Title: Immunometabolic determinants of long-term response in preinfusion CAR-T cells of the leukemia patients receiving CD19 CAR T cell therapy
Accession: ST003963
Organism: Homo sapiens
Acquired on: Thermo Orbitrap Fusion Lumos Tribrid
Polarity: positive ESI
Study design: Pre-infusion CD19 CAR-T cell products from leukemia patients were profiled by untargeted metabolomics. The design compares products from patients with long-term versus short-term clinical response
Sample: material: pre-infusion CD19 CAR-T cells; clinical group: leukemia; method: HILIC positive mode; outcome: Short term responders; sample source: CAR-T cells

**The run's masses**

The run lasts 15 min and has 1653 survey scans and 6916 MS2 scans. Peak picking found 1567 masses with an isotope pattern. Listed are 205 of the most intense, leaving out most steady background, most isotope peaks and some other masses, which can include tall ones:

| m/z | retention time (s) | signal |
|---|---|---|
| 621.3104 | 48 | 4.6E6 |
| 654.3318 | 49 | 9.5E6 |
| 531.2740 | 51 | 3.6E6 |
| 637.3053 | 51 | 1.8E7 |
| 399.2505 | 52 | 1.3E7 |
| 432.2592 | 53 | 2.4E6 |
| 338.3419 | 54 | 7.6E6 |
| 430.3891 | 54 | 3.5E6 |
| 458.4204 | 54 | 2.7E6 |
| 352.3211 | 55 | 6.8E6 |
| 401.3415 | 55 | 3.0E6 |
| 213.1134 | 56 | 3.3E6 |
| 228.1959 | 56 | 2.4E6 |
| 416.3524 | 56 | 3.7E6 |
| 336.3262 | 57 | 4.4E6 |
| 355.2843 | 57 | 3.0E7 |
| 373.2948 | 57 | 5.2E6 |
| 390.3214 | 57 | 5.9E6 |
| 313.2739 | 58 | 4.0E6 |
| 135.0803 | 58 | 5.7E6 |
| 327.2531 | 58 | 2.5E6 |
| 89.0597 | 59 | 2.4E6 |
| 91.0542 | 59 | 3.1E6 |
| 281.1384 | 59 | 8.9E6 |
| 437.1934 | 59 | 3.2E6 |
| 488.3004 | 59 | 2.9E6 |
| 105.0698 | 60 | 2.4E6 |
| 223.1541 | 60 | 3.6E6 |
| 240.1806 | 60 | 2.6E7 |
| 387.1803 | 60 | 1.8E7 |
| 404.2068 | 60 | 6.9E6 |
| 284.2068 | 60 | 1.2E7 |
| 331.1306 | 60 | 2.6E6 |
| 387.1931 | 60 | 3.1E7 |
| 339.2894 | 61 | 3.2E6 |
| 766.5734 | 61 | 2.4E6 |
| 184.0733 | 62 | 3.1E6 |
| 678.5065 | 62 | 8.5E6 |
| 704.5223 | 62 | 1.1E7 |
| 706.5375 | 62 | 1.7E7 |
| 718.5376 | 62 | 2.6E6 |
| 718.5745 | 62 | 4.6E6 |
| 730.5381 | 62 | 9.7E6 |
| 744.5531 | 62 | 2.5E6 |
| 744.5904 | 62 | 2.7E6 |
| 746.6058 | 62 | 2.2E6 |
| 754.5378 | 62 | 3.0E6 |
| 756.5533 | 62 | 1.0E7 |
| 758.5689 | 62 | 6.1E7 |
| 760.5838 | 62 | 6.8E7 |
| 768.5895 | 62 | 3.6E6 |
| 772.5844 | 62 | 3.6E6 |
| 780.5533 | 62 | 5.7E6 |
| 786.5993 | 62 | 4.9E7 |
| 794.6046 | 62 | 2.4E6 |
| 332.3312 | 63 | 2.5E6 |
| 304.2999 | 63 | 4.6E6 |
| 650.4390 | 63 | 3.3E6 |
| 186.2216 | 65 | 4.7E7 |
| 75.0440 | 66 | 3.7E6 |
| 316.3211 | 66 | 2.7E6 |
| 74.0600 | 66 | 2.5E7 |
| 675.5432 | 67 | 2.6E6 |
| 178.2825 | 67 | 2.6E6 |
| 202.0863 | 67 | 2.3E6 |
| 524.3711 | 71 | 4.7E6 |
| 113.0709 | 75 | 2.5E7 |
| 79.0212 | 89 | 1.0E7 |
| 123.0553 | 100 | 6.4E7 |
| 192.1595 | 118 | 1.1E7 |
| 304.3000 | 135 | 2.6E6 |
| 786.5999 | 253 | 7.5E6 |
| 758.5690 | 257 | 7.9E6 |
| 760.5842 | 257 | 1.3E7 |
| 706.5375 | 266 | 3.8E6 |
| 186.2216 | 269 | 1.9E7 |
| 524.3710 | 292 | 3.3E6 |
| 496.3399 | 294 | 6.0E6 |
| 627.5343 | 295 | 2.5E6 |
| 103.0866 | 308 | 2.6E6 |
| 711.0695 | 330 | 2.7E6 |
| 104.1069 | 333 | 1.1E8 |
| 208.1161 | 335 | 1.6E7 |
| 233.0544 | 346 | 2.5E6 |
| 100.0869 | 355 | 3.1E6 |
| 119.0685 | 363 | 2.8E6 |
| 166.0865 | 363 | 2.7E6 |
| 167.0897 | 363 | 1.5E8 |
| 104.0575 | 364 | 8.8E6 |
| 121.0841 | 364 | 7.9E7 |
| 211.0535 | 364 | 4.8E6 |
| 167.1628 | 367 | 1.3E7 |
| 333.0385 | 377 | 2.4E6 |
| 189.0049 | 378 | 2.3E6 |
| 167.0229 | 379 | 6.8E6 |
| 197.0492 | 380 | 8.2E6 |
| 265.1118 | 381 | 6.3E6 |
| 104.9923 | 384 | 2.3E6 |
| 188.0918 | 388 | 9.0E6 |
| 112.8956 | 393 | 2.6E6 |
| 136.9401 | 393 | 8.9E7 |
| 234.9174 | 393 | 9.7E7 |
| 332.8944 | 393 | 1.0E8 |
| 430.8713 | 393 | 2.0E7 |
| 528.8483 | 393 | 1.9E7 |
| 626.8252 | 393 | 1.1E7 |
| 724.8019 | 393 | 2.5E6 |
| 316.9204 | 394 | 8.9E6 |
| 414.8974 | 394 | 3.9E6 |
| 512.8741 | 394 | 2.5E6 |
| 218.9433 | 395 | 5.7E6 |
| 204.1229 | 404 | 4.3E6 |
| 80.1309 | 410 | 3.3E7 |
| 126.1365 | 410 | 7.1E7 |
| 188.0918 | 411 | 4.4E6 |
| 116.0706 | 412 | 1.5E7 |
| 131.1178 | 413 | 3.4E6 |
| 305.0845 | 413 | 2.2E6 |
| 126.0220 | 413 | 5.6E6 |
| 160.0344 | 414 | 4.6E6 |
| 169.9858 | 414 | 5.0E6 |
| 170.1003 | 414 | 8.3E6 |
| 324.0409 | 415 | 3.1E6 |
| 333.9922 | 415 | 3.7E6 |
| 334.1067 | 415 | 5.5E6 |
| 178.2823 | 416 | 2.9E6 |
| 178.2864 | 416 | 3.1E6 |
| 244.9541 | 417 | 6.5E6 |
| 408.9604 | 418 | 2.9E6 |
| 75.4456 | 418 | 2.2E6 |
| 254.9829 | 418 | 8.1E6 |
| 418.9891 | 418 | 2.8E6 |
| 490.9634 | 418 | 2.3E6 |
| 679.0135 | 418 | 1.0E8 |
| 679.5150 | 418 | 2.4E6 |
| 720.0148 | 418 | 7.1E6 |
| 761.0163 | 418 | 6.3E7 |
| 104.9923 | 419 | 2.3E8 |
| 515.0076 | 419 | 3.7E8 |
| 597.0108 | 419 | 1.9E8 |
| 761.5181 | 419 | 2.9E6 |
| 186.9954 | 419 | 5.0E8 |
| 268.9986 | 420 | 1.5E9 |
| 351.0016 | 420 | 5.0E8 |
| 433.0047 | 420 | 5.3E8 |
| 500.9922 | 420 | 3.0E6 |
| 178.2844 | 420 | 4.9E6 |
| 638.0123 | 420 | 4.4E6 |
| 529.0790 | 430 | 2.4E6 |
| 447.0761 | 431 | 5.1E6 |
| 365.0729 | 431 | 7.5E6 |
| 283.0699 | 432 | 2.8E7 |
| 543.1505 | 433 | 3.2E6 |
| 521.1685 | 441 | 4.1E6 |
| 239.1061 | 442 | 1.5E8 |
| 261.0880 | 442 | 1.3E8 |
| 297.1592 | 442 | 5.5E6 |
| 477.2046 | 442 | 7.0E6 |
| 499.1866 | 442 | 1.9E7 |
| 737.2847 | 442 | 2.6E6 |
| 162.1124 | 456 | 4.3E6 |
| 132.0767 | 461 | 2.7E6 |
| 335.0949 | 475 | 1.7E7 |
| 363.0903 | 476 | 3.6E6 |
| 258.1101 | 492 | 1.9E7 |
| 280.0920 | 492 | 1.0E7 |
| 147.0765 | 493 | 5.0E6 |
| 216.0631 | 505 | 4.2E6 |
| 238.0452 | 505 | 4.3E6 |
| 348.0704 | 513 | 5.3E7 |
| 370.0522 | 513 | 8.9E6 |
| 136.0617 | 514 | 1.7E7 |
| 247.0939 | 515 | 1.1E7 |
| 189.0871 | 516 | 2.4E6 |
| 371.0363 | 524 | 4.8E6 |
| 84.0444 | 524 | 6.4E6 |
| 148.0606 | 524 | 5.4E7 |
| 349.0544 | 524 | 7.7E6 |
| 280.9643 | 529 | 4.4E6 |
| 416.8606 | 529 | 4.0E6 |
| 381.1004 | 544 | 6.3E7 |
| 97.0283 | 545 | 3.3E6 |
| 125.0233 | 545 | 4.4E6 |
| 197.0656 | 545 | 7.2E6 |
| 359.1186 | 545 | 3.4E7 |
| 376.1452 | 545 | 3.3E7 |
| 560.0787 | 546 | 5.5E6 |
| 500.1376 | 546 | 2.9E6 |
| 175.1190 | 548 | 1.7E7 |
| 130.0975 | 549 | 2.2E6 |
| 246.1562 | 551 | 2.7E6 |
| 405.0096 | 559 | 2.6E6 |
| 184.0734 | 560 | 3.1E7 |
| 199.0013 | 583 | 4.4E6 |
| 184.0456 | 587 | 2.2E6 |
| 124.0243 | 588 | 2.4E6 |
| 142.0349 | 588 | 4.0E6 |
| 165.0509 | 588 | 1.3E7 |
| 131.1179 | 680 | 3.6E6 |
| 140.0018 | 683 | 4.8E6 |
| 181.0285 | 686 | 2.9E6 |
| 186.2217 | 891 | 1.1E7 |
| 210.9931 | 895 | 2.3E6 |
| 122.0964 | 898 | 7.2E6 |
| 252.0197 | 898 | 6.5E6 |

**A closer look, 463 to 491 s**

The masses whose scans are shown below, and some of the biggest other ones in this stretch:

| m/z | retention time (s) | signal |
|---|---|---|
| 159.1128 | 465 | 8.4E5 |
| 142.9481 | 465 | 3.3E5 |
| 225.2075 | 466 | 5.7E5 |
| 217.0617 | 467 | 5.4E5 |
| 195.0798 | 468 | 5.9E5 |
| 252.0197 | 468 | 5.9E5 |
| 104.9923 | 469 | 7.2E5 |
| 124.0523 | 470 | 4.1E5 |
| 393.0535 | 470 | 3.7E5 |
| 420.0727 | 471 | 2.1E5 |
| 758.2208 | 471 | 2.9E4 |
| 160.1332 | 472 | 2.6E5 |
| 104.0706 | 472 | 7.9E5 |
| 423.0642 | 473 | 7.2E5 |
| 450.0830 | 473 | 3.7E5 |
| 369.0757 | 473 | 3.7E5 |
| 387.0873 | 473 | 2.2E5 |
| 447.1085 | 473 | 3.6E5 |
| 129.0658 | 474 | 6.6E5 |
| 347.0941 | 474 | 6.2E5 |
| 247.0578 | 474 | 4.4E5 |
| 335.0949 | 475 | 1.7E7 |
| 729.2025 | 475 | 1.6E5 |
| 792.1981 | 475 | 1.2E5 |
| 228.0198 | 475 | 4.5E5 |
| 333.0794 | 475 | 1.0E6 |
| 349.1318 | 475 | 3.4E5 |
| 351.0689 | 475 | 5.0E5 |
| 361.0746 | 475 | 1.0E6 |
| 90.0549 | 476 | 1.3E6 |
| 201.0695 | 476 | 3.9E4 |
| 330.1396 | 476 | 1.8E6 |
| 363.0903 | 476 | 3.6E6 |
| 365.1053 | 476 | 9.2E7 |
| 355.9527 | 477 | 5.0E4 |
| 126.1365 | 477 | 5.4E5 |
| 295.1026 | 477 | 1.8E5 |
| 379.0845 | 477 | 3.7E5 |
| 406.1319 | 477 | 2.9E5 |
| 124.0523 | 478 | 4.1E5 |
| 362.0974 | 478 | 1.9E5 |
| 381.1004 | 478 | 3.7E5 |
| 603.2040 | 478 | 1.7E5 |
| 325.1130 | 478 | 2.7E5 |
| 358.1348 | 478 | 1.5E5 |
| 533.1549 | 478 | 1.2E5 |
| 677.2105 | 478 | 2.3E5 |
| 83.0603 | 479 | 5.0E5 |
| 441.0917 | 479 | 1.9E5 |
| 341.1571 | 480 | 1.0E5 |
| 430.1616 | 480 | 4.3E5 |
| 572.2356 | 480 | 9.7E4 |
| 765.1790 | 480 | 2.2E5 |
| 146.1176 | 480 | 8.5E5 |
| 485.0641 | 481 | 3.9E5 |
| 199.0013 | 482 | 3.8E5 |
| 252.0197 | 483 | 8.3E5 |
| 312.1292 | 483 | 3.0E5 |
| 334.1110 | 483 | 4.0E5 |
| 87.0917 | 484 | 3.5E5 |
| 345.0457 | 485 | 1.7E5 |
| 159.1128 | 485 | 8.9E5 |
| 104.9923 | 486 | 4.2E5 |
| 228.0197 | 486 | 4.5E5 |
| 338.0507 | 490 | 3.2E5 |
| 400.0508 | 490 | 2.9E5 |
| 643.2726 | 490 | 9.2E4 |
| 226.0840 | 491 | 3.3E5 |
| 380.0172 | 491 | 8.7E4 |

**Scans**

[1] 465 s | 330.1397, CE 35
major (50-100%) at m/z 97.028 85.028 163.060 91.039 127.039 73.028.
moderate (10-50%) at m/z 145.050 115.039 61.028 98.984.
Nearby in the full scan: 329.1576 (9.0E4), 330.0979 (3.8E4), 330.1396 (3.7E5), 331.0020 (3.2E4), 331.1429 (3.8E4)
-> Ion C11H24NO10+, likely [M+NH4]+ of C11H20O10; structure open. (p = 0.99). Likely class: Organooxygen compounds.
Assigned peaks: 163.060 = C6H11O5+ loss of C5H13NO5; 145.050 = C6H9O4+; 127.039 = C6H7O3+; 115.039 = C5H7O3+; 97.028 = C5H5O2+; 91.039 = C3H7O3+; 85.028 = C4H5O2+; 73.028 = C3H5O2+; 61.028 = C2H5O2+
Chance of each structure for C11H20O10 [M+NH4]+: 14% Vicianose, OC1COC(OCC2OC(O)C(O)C(O)C2O)C(O)C1O; 7% Glcp-(1<->1)-Xylp, OCC1OC(OC2OCC(O)C(O)C2O)C(O)C(O)C1O; 7% Galactose-beta-1,4-xylose, OCC1OC(OC2COC(O)C(O)C2O)C(O)C(O)C1O; 4% sambubiose, OCC1OC(O)C(OC2OCC(O)C(O)C2O)C(O)C1O; 4% beta-Gal-(1->3)-Ara, OCC1OC(OC2C(O)COC(O)C2O)C(O)C(O)C1O; 64% something else

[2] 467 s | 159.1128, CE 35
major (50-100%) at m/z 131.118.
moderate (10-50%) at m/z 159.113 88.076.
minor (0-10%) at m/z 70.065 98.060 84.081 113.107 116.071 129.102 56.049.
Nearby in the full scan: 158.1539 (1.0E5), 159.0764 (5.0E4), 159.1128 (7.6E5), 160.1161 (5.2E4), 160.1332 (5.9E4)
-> Likely 4-(2-hydroxyethyl)piperazine-1-carbaldehyde, O=CN1CCN(CCO)CC1 (C7H14N2O2, [M+H]+). (p = 0.74). Likely class: Diazinanes.
Assigned peaks: 159.113 = C7H15N2O2+ (precursor); 131.118 = C6H15N2O+ loss of CO; 98.060 = C5H8NO+ loss of C2H7NO; 88.076 = C4H10NO+ loss of C3H5NO; 70.065 = C4H8N+ loss of C3H7NO2
Chance of each structure for C7H14N2O2 [M+H]+: 74% 4-(2-hydroxyethyl)piperazine-1-carbaldehyde, O=CN1CCN(CCO)CC1; 3% 1-(2-hydroxyethyl)-3-methylpiperazin-2-one, CC1NCCN(CCO)C1=O; 23% something else

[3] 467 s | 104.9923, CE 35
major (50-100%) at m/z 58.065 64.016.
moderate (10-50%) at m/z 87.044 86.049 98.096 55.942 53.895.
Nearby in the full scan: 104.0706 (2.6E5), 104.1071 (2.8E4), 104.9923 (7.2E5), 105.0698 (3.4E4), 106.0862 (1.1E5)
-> Formula: undetermined. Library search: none.

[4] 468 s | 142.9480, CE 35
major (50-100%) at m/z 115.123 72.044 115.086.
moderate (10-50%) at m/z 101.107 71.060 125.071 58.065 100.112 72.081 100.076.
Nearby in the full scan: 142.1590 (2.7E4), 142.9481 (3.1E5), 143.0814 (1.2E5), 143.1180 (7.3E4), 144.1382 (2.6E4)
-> Formula: undetermined. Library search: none.

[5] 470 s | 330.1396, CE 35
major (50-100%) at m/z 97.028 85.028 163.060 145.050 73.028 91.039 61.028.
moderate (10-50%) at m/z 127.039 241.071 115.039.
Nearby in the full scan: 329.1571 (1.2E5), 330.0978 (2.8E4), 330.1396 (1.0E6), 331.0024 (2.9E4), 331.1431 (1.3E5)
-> Ion C11H24NO10+, likely [M+NH4]+ of C11H20O10; structure open. (p = 1.00). Likely class: Organooxygen compounds.
Assigned peaks: 241.071 = C11H13O6+; 163.060 = C6H11O5+ loss of C5H13NO5; 145.050 = C6H9O4+; 127.039 = C6H7O3+; 115.039 = C5H7O3+; 97.028 = C5H5O2+; 91.039 = C3H7O3+; 85.028 = C4H5O2+; 73.028 = C3H5O2+; 61.028 = C2H5O2+
Chance of each structure for C11H20O10 [M+NH4]+: 14% Vicianose, OC1COC(OCC2OC(O)C(O)C(O)C2O)C(O)C1O; 7% Glcp-(1<->1)-Xylp, OCC1OC(OC2OCC(O)C(O)C2O)C(O)C(O)C1O; 7% Galactose-beta-1,4-xylose, OCC1OC(OC2COC(O)C(O)C2O)C(O)C(O)C1O; 4% sambubiose, OCC1OC(O)C(OC2OCC(O)C(O)C2O)C(O)C1O; 4% beta-Gal-(1->3)-Ara, OCC1OC(OC2C(O)COC(O)C2O)C(O)C(O)C1O; 64% something else

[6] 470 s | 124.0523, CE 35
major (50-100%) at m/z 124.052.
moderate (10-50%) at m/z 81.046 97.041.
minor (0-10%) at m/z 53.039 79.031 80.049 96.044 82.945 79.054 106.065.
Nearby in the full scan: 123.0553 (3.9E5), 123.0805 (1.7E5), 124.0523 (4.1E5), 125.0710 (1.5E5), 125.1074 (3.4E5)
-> Losses from the precursor: HCN to 97.041, HNCO to 81.046. Fragments with one fitting formula: 96.044 C5H6NO+, 80.049 C5H6N+, 53.039 C4H5+. Formula: undetermined. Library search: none.

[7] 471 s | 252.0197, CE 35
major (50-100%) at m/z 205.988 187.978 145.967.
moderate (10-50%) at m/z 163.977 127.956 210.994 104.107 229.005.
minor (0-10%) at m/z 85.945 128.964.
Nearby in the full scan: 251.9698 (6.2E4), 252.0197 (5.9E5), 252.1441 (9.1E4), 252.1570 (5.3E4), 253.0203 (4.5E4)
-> Reads as inorganic or metal-containing ion. (p = 0.80)

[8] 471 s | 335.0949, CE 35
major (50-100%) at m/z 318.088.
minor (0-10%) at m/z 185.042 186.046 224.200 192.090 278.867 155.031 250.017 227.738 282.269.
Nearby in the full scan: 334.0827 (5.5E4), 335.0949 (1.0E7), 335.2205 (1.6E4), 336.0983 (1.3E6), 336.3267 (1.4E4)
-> Appears at about the same time as scan 1, and together they fit one molecule, C11H20O10, as [M+NH4]+ there and [M+Na]+ here. So this ion is probably C11H20NaO10+.

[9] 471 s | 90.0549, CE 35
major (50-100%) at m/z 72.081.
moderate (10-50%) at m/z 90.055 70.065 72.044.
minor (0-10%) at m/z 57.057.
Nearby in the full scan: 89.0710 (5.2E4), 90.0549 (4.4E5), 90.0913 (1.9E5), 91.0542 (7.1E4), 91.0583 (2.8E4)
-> The ion is C3H8NO2+.

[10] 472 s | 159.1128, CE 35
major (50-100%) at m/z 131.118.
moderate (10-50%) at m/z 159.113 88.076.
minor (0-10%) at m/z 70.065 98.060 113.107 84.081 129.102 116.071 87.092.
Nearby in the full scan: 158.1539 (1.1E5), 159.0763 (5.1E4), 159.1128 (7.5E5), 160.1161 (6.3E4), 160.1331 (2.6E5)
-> Likely 4-(2-hydroxyethyl)piperazine-1-carbaldehyde, O=CN1CCN(CCO)CC1 (C7H14N2O2, [M+H]+). (p = 0.74). Likely class: Diazinanes.
Assigned peaks: 159.113 = C7H15N2O2+ (precursor); 131.118 = C6H15N2O+ loss of CO; 113.107 = C6H13N2+ loss of CH2O2; 98.060 = C5H8NO+ loss of C2H7NO; 88.076 = C4H10NO+ loss of C3H5NO; 70.065 = C4H8N+ loss of C3H7NO2
Chance of each structure for C7H14N2O2 [M+H]+: 74% 4-(2-hydroxyethyl)piperazine-1-carbaldehyde, O=CN1CCN(CCO)CC1; 3% 1-(2-hydroxyethyl)-3-methylpiperazin-2-one, CC1NCCN(CCO)C1=O; 23% something else

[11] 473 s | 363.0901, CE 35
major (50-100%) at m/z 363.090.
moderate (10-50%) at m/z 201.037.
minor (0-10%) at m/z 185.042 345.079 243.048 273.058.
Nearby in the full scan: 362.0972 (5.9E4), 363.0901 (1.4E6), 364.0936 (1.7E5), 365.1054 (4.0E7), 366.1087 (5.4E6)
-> Ion C12H20NaO11+, likely [M+Na]+ of C12H20O11; structure open. This scan alone may not settle the call. (p = 0.75).
Assigned peaks: 363.090 = C12H20NaO11+ (precursor); 345.079 = C12H18NaO10+ loss of H2O; 273.058 = C9H14NaO8+ loss of C3H6O3; 243.048 = C8H12NaO7+ loss of C4H8O4; 201.037 = C6H10NaO6+ loss of C6H10O5; 185.042 = C6H10NaO5+ loss of C6H10O6
Chance of each structure for C12H20O11 [M+Na]+: 28% lactobiono-1,5-lactone, O=C1OC(CO)C(OC2OC(CO)C(O)C(O)C2O)C(O)C1O; 3% CC1OC(O)(OC2C(=O)OC(C(O)CO)C2O)C(O)C(O)C1O; 69% something else

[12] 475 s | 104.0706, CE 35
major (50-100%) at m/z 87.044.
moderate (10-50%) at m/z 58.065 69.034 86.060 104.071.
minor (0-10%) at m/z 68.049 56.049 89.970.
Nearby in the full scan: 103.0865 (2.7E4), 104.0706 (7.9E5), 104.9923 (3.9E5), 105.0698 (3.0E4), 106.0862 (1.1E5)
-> The ion is C4H10NO2+. (p = 1.00).
Assigned peaks: 104.071 = C4H10NO2+ (precursor); 87.044 = C4H7O2+ loss of NH3; 86.060 = C4H8NO+ loss of H2O; 69.034 = C4H5O+ loss of H2O + NH3; 58.065 = C3H8N+ loss of CH2O2

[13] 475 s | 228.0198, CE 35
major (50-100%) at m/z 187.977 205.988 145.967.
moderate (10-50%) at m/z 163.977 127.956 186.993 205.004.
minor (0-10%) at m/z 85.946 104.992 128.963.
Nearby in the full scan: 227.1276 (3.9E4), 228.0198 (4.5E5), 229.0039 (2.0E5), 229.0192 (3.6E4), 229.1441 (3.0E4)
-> Reads as inorganic or metal-containing ion. (p = 0.80)

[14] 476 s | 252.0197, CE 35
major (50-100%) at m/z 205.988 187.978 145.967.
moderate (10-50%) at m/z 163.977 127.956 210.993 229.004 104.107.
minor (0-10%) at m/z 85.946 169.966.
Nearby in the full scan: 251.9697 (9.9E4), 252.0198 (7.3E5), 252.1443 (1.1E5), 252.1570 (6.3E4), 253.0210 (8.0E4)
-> Reads as inorganic or metal-containing ion. (p = 0.80)

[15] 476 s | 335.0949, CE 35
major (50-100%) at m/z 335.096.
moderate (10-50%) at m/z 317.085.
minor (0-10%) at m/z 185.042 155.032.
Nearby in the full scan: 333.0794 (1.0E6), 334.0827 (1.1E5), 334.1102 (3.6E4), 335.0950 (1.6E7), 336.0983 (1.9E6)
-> Elutes with scan 1, and the two masses fit one molecule, C11H20O10, as [M+NH4]+ there and [M+Na]+ here. That would make the ion C11H20NaO10+.
Assigned peaks: 335.096 = C11H20NaO10+ (precursor); 317.085 = C11H18NaO9+ loss of H2O; 185.042 = C6H10NaO5+ loss of C5H10O5
Chance of each structure for C11H20O10 [M+Na]+: 20% Gaxilose, O=CC(O)C(O)C(CO)OC1OC(CO)C(O)C(O)C1O; 11% 2-O-b-Galactopyranosyl-xylose, OCC1OC(OC2C(O)OCC(O)C2O)C(O)C(O)C1O; 9% Galactose-beta-1,4-xylose, OCC1OC(OC2COC(O)C(O)C2O)C(O)C(O)C1O; 8% beta-Gal-(1->3)-Ara, OCC1OC(OC2C(O)COC(O)C2O)C(O)C(O)C1O; 52% something else

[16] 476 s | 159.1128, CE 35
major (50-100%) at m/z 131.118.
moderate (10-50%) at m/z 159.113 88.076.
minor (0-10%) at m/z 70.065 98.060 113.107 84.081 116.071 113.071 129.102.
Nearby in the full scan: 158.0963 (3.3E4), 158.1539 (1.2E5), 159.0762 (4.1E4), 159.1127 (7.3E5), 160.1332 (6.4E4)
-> Likely 4-(2-hydroxyethyl)piperazine-1-carbaldehyde, O=CN1CCN(CCO)CC1 (C7H14N2O2, [M+H]+). (p = 0.74). Likely class: Diazinanes.
Assigned peaks: 159.113 = C7H15N2O2+ (precursor); 131.118 = C6H15N2O+ loss of CO; 98.060 = C5H8NO+ loss of C2H7NO; 88.076 = C4H10NO+ loss of C3H5NO; 70.065 = C4H8N+ loss of C3H7NO2
Chance of each structure for C7H14N2O2 [M+H]+: 74% 4-(2-hydroxyethyl)piperazine-1-carbaldehyde, O=CN1CCN(CCO)CC1; 3% 1-(2-hydroxyethyl)-3-methylpiperazin-2-one, CC1NCCN(CCO)C1=O; 23% something else

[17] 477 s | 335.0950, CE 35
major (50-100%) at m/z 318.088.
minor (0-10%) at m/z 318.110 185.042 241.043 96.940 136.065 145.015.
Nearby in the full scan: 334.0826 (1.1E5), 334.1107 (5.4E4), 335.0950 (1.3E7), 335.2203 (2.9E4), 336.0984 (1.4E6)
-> Elutes with scan 1, and together they fit one molecule, C11H20O10, as [M+NH4]+ there and [M+Na]+ here. The ion is then C11H20NaO10+.

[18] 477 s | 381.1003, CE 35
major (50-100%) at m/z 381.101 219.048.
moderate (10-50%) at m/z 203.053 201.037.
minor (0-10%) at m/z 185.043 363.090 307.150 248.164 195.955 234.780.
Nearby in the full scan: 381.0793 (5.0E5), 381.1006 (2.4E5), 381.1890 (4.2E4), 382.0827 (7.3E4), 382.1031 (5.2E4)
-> [M+Na]+ of C12H22O12; probably Lactobionic acid, O=C(O)C(O)C(O)C(OC1OC(CO)C(O)C(O)C1O)C(O)CO or a near isomer. (p = 0.87) Likely class: Fatty Acyls. The spectrum may be mixed.
Assigned peaks: 381.101 = C12H22NaO12+ (precursor); 363.090 = C12H20NaO11+ loss of H2O; 219.048 = C6H12NaO7+ loss of C6H10O5; 203.053 = C6H12NaO6+ loss of C6H10O6; 201.037 = C6H10NaO6+ loss of C6H12O6; 185.043 = C6H10NaO5+ loss of C6H12O7

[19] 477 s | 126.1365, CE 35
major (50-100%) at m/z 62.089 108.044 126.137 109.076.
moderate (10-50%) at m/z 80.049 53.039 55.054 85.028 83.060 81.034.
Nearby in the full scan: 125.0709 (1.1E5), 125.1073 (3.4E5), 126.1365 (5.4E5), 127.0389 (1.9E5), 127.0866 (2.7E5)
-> Formula: undetermined. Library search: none.

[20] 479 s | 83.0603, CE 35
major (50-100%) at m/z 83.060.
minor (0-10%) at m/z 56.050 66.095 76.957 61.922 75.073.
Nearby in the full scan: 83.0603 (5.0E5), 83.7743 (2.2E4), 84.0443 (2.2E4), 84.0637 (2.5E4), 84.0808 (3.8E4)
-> Ion C4H7N2+, likely [M+H]+ of C4H6N2; structure open. (p = 0.86).
Assigned peaks: 83.060 = C4H7N2+ (precursor); 56.050 = C3H6N+ loss of HCN
Chance of each structure for C4H6N2 [M+H]+: 41% Fomepizole, Cc1cn[nH]c1; 14% 1-Methylimidazole, Cn1ccnc1; 5% N-methylpyrazole, Cn1cccn1; 40% something else

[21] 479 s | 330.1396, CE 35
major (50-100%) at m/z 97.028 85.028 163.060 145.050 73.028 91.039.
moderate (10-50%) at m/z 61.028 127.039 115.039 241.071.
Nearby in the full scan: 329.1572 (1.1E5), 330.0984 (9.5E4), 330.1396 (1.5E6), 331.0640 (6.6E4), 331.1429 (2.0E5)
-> Ion C11H24NO10+, likely [M+NH4]+ of C11H20O10; structure open. (p = 1.00). Likely class: Organooxygen compounds.
Assigned peaks: 241.071 = C11H13O6+; 163.060 = C6H11O5+ loss of C5H13NO5; 145.050 = C6H9O4+; 127.039 = C6H7O3+; 115.039 = C5H7O3+; 97.028 = C5H5O2+; 91.039 = C3H7O3+; 85.028 = C4H5O2+; 73.028 = C3H5O2+; 61.028 = C2H5O2+
Chance of each structure for C11H20O10 [M+NH4]+: 14% Vicianose, OC1COC(OCC2OC(O)C(O)C(O)C2O)C(O)C1O; 7% Glcp-(1<->1)-Xylp, OCC1OC(OC2OCC(O)C(O)C2O)C(O)C(O)C1O; 7% Galactose-beta-1,4-xylose, OCC1OC(OC2COC(O)C(O)C2O)C(O)C(O)C1O; 4% sambubiose, OCC1OC(O)C(OC2OCC(O)C(O)C2O)C(O)C1O; 4% beta-Gal-(1->3)-Ara, OCC1OC(OC2C(O)COC(O)C2O)C(O)C(O)C1O; 64% something else

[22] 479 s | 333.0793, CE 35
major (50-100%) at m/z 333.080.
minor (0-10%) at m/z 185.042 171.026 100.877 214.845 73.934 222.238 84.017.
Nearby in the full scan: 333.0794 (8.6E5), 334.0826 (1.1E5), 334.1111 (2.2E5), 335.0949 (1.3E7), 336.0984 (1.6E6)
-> Ion formula probably C11H18NaO10+. (p = 0.65).
Assigned peaks: 333.080 = C11H18NaO10+ (precursor); 185.042 = C6H10NaO5+ loss of C5H8O5; 171.026 = C5H8NaO5+ loss of C6H10O5
Chance of each structure for C11H18O10 [M+Na]+: 7% O=CC(=O)C(OC1OC(CO)C(O)C(O)C1O)C(O)CO; 4% CC(OC(=O)CO)C(=O)OC1OC(CO)C(O)C(O)C1O (in silico); 89% something else

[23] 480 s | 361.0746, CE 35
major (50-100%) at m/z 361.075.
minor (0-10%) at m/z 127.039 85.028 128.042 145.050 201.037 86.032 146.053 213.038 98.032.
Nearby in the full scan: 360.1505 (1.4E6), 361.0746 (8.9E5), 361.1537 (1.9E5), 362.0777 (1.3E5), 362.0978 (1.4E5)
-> Fragments with one fitting formula: 145.050 C6H9O4+, 127.039 C6H7O3+, 85.028 C4H5O2+. Formula: undetermined. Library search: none.

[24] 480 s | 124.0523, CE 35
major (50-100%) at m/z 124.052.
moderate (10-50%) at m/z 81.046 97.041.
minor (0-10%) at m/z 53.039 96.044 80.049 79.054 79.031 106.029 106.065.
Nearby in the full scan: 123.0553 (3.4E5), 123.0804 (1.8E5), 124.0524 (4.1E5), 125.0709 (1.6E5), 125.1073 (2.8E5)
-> Losses from the precursor: HCN to 97.041, HNCO to 81.046. Fragments with one fitting formula: 96.044 C5H6NO+, 80.049 C5H6N+, 79.054 C6H7+, 53.039 C4H5+. Formula: undetermined. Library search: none.

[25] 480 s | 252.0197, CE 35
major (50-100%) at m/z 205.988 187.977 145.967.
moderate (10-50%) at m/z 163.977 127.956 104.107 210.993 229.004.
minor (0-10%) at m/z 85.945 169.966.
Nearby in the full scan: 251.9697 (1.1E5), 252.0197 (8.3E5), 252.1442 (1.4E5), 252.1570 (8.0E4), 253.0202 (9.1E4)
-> Reads as inorganic or metal-containing ion. (p = 0.80)

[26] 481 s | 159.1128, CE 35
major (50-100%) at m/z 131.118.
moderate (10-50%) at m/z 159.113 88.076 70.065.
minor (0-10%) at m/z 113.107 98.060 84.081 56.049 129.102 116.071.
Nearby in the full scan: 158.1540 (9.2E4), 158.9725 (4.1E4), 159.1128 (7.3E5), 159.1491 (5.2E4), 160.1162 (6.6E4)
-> Likely 4-(2-hydroxyethyl)piperazine-1-carbaldehyde, O=CN1CCN(CCO)CC1 (C7H14N2O2, [M+H]+). (p = 0.74). Likely class: Diazinanes.
Assigned peaks: 159.113 = C7H15N2O2+ (precursor); 131.118 = C6H15N2O+ loss of CO; 113.107 = C6H13N2+ loss of CH2O2; 98.060 = C5H8NO+ loss of C2H7NO; 88.076 = C4H10NO+ loss of C3H5NO; 70.065 = C4H8N+ loss of C3H7NO2
Chance of each structure for C7H14N2O2 [M+H]+: 74% 4-(2-hydroxyethyl)piperazine-1-carbaldehyde, O=CN1CCN(CCO)CC1; 3% 1-(2-hydroxyethyl)-3-methylpiperazin-2-one, CC1NCCN(CCO)C1=O; 23% something else

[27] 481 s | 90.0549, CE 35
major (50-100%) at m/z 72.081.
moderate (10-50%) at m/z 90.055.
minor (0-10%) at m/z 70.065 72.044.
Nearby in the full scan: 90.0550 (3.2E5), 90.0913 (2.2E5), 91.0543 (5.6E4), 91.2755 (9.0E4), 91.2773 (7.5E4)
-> The ion is C3H8NO2+.

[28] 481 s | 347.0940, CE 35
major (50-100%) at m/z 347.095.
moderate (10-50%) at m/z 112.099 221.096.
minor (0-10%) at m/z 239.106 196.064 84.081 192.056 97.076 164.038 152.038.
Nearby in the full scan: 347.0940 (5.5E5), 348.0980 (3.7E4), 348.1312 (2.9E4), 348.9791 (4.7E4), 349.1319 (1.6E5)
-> Ion C10H23N2O7S2+, likely [M+H]+ of C10H22N2O7S2; structure open. (p = 0.96). Likely class: Diazinanes.
Assigned peaks: 347.095 = C10H23N2O7S2+ (precursor); 239.106 = C8H19N2O4S+ loss of C2H4O3S; 221.096 = C8H17N2O3S+ loss of C2H6O4S; 196.064 = C6H14NO4S+ loss of C4H9NO3S; 164.038 = C5H10NO3S+ loss of C5H13NO4S; 152.038 = C4H10NO3S+ loss of C6H13NO4S; 97.076 = C5H9N2+; 84.081 = C5H10N+
Chance of each structure for C10H22N2O7S2 [M+H]+: 21% O=S(=O)(O)CCOCCN1CCN(CCS(=O)(=O)O)CC1 (in silico); 5% O=S(=O)(O)CCOS(=O)(=O)CCN1CCN(CCO)CC1; 74% something else

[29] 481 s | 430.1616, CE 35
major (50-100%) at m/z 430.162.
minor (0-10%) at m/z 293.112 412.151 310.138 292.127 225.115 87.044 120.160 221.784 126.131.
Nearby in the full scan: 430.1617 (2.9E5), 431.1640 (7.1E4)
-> Losses from the precursor: H2O to 412.151. Candidate ion formulas, none certain: C16H29N3NaO7S+, score 0.69. The first would be C16H29N3O7S as [M+Na]+. If C16H29N3NaO7S+: assigned product ions: 412.151 C16H27N3NaO6S+, 310.138 C12H21N3NaO5+, 293.112 C12H18N2NaO5+, 292.127 C12H19N3NaO4+, 225.115 C9H21O4S+, 87.044 C4H7O2+. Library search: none.

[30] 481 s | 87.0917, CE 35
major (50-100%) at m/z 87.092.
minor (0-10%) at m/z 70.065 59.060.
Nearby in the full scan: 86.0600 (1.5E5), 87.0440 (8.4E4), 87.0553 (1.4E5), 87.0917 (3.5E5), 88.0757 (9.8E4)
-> Likely Piperazine, C1CNCCN1 (C4H10N2, [M+H]+). (p = 0.79).
Assigned peaks: 87.092 = C4H11N2+ (precursor); 70.065 = C4H8N+ loss of NH3; 59.060 = C2H7N2+ loss of C2H4
Chance of each structure for C4H10N2 [M+H]+: 79% Piperazine, C1CNCCN1; 21% something else

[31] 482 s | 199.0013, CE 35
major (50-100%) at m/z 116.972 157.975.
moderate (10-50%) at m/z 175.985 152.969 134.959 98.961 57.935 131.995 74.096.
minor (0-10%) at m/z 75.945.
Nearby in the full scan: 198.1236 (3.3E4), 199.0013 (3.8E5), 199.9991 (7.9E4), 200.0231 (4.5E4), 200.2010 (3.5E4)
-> Reads as inorganic or metal-containing ion. (p = 0.80)

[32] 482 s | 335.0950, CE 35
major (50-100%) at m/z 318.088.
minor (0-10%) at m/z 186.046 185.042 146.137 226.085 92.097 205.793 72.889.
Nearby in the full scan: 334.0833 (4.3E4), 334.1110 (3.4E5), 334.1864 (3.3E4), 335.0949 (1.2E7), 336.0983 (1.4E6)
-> This mass peaks at the same time as that of scan 1, and together they fit one molecule, C11H20O10, as [M+NH4]+ there and [M+Na]+ here. That would make the ion C11H20NaO10+.

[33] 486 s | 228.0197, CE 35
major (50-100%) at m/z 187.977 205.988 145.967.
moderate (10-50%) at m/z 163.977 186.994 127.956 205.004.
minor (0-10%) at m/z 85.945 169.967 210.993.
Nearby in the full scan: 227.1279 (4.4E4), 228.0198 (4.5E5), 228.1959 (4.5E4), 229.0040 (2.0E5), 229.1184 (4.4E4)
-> Reads as inorganic or metal-containing ion. This scan alone may not settle the call. (p = 0.78)

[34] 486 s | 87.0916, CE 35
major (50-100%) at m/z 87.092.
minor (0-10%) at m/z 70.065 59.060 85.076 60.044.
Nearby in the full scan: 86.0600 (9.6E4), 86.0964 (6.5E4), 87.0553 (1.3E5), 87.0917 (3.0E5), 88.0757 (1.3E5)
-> Likely Piperazine, C1CNCCN1 (C4H10N2, [M+H]+). (p = 0.80).
Assigned peaks: 87.092 = C4H11N2+ (precursor); 70.065 = C4H8N+ loss of NH3; 59.060 = C2H7N2+ loss of C2H4
Chance of each structure for C4H10N2 [M+H]+: 80% Piperazine, C1CNCCN1; 20% something else

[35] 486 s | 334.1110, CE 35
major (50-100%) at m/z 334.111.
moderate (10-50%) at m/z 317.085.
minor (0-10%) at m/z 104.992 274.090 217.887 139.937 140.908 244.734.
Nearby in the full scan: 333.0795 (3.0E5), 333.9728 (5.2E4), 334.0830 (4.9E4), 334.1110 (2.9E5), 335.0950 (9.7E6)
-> The ion is C11H21NNaO9+. This ion alone may not settle the call. (p = 0.96).
Assigned peaks: 334.111 = C11H21NNaO9+ (precursor); 317.085 = C11H18NaO9+ loss of NH3; 274.090 = C9H17NNaO7+ loss of C2H4O2

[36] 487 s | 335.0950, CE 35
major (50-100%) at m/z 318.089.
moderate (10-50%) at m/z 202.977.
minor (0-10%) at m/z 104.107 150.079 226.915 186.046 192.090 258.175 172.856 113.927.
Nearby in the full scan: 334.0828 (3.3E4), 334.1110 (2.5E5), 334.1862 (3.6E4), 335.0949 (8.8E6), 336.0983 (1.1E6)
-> This mass peaks at the same time as that of scan 1, and together they fit one molecule, C11H20O10, as [M+NH4]+ there and [M+Na]+ here. That would make the ion C11H20NaO10+.

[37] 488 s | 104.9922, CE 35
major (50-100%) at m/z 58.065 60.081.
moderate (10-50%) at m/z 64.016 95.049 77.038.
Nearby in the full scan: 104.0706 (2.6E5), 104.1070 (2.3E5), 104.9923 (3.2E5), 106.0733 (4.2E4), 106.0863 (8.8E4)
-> Formula: undetermined. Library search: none.

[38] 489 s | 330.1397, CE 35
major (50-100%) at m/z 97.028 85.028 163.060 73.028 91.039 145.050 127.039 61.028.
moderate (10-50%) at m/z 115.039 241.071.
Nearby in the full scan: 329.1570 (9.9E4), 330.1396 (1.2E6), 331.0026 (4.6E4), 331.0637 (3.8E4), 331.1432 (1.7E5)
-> Ion C11H24NO10+, likely [M+NH4]+ of C11H20O10; structure open. (p = 1.00). Likely class: Organooxygen compounds.
Assigned peaks: 241.071 = C11H13O6+; 163.060 = C6H11O5+ loss of C5H13NO5; 145.050 = C6H9O4+; 127.039 = C6H7O3+; 115.039 = C5H7O3+; 97.028 = C5H5O2+; 91.039 = C3H7O3+; 85.028 = C4H5O2+; 73.028 = C3H5O2+; 61.028 = C2H5O2+
Chance of each structure for C11H20O10 [M+NH4]+: 14% Vicianose, OC1COC(OCC2OC(O)C(O)C(O)C2O)C(O)C1O; 7% Glcp-(1<->1)-Xylp, OCC1OC(OC2OCC(O)C(O)C2O)C(O)C(O)C1O; 7% Galactose-beta-1,4-xylose, OCC1OC(OC2COC(O)C(O)C2O)C(O)C(O)C1O; 4% sambubiose, OCC1OC(O)C(OC2OCC(O)C(O)C2O)C(O)C1O; 4% beta-Gal-(1->3)-Ara, OCC1OC(OC2C(O)COC(O)C2O)C(O)C(O)C1O; 64% something else

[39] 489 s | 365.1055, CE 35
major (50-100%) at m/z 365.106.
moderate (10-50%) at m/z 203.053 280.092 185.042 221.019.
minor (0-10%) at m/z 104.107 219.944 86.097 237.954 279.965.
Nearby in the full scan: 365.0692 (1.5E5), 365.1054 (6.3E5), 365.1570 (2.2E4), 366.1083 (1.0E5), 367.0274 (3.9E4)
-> Ion C12H22NaO11+, likely [M+Na]+ of C12H22O11; structure open. (p = 0.82).
Assigned peaks: 365.106 = C12H22NaO11+ (precursor); 203.053 = C6H12NaO6+ loss of C6H10O5; 185.042 = C6H10NaO5+ loss of C6H12O6

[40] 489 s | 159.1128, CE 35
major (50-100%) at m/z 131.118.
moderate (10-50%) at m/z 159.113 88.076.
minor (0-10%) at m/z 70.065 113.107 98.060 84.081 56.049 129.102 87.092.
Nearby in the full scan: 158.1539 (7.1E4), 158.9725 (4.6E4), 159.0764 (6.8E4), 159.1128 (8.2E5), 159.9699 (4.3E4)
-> Likely 4-(2-hydroxyethyl)piperazine-1-carbaldehyde, O=CN1CCN(CCO)CC1 (C7H14N2O2, [M+H]+). (p = 0.74). Likely class: Diazinanes.
Assigned peaks: 159.113 = C7H15N2O2+ (precursor); 131.118 = C6H15N2O+ loss of CO; 113.107 = C6H13N2+ loss of CH2O2; 98.060 = C5H8NO+ loss of C2H7NO; 88.076 = C4H10NO+ loss of C3H5NO; 70.065 = C4H8N+ loss of C3H7NO2
Chance of each structure for C7H14N2O2 [M+H]+: 74% 4-(2-hydroxyethyl)piperazine-1-carbaldehyde, O=CN1CCN(CCO)CC1; 3% 1-(2-hydroxyethyl)-3-methylpiperazin-2-one, CC1NCCN(CCO)C1=O; 23% something else

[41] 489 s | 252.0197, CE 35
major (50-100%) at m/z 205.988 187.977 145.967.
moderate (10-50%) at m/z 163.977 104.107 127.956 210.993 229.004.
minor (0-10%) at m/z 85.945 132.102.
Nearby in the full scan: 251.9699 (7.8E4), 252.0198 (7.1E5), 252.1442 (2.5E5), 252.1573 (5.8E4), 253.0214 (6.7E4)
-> Reads as inorganic or metal-containing ion. (p = 0.80)

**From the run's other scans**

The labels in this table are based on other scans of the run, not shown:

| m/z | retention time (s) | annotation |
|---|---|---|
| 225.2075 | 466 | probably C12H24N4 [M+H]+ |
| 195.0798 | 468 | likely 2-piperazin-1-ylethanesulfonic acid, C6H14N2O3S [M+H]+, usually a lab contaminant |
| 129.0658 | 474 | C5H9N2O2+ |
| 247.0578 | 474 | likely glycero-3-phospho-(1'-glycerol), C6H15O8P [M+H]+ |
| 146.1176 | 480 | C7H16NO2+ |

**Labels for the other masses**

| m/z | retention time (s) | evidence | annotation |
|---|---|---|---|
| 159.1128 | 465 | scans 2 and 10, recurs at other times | likely 4-(2-hydroxyethyl)piperazine-1-carbaldehyde, C7H14N2O2 [M+H]+, usually a lab contaminant (perhaps background, or a peak's tail) |
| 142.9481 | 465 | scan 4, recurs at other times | unknown (perhaps background, or a peak's tail) |
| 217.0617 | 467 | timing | probably [M+Na]+ of the molecule that gives 195.0798 (likely 2-piperazin-1-ylethanesulfonic acid), usually a lab contaminant |
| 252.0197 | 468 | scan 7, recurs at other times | probably an inorganic or metal-containing ion (perhaps background, or a peak's tail) |
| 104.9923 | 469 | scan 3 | unknown |
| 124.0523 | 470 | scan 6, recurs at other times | unknown (perhaps background, or a peak's tail) |
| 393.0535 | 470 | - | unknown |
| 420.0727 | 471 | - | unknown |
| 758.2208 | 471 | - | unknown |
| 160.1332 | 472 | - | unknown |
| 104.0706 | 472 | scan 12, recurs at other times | C4H10NO2+ (perhaps background, or a peak's tail) |
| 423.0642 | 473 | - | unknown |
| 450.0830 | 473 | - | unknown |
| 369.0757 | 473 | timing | probably [M+Na]+ of the molecule that gives 347.0941 (C10H22N2O7S2) |
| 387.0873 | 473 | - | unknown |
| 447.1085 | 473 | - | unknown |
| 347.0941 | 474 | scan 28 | probably C10H22N2O7S2 [M+H]+ |
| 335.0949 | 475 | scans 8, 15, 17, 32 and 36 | probably C11H20O10 [M+Na]+ |
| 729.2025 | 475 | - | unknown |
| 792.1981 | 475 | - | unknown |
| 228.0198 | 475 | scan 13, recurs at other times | probably an inorganic or metal-containing ion (perhaps background, or a peak's tail) |
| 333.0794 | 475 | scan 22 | tentatively C11H18NaO10+ |
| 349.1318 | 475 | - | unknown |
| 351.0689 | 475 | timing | probably [M+K]+ of the molecule that gives 335.0949 (C11H20O10) |
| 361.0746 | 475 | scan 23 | unknown |
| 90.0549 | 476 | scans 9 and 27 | probably C3H8NO2+ |
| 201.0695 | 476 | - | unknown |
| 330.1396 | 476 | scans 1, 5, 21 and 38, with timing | probably [M+NH4]+ of the molecule that gives 335.0949 (C11H20O10) |
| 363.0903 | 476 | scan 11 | probably C12H20O11 [M+Na]+ |
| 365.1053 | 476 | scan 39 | probably C12H22O11 [M+Na]+ |
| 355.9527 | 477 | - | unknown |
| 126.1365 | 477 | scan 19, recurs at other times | unknown (perhaps background, or a peak's tail) |
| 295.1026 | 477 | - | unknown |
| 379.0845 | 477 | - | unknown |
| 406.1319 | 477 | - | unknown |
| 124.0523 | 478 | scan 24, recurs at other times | unknown (perhaps background, or a peak's tail) |
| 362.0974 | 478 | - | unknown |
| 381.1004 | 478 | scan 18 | likely Lactobionic acid or an isomer, C12H22O12 [M+Na]+ (the spectrum may be mixed) |
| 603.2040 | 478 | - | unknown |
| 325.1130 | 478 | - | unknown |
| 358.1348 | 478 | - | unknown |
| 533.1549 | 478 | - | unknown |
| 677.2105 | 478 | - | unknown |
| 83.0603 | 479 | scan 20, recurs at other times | probably C4H6N2 [M+H]+ (perhaps background, or a peak's tail) |
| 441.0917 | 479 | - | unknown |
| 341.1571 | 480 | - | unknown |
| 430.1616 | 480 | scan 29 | unknown |
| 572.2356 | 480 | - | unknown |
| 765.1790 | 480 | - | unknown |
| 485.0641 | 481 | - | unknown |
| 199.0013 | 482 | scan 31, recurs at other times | probably an inorganic or metal-containing ion (perhaps background, or a peak's tail) |
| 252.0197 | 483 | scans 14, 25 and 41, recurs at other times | probably an inorganic or metal-containing ion (perhaps background, or a peak's tail) |
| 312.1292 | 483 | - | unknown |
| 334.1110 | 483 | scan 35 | probably C11H21NNaO9+ |
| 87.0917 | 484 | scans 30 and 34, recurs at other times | likely Piperazine, C4H10N2 [M+H]+ (perhaps background, or a peak's tail) |
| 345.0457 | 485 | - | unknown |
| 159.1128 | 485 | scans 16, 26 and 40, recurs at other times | likely 4-(2-hydroxyethyl)piperazine-1-carbaldehyde, C7H14N2O2 [M+H]+, usually a lab contaminant (perhaps background, or a peak's tail) |
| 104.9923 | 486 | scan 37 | unknown |
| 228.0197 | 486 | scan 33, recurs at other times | probably an inorganic or metal-containing ion (perhaps background, or a peak's tail) |
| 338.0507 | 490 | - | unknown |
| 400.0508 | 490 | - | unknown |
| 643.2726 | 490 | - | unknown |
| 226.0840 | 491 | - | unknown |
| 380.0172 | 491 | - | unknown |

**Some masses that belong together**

- At 468 s, 2 masses probably come from one molecule, likely 2-piperazin-1-ylethanesulfonic acid (C6H14N2O3S), usually a lab contaminant: 195.0798 [M+H]+ and 217.0617 [M+Na]+.
- At 474 s, 2 masses probably come from one molecule, C10H22N2O7S2: 347.0941 [M+H]+ and 369.0757 [M+Na]+.
- At 475 s, 3 masses probably come from one molecule, C11H20O10: 335.0949 [M+Na]+, 330.1396 [M+NH4]+ and 351.0689 [M+K]+.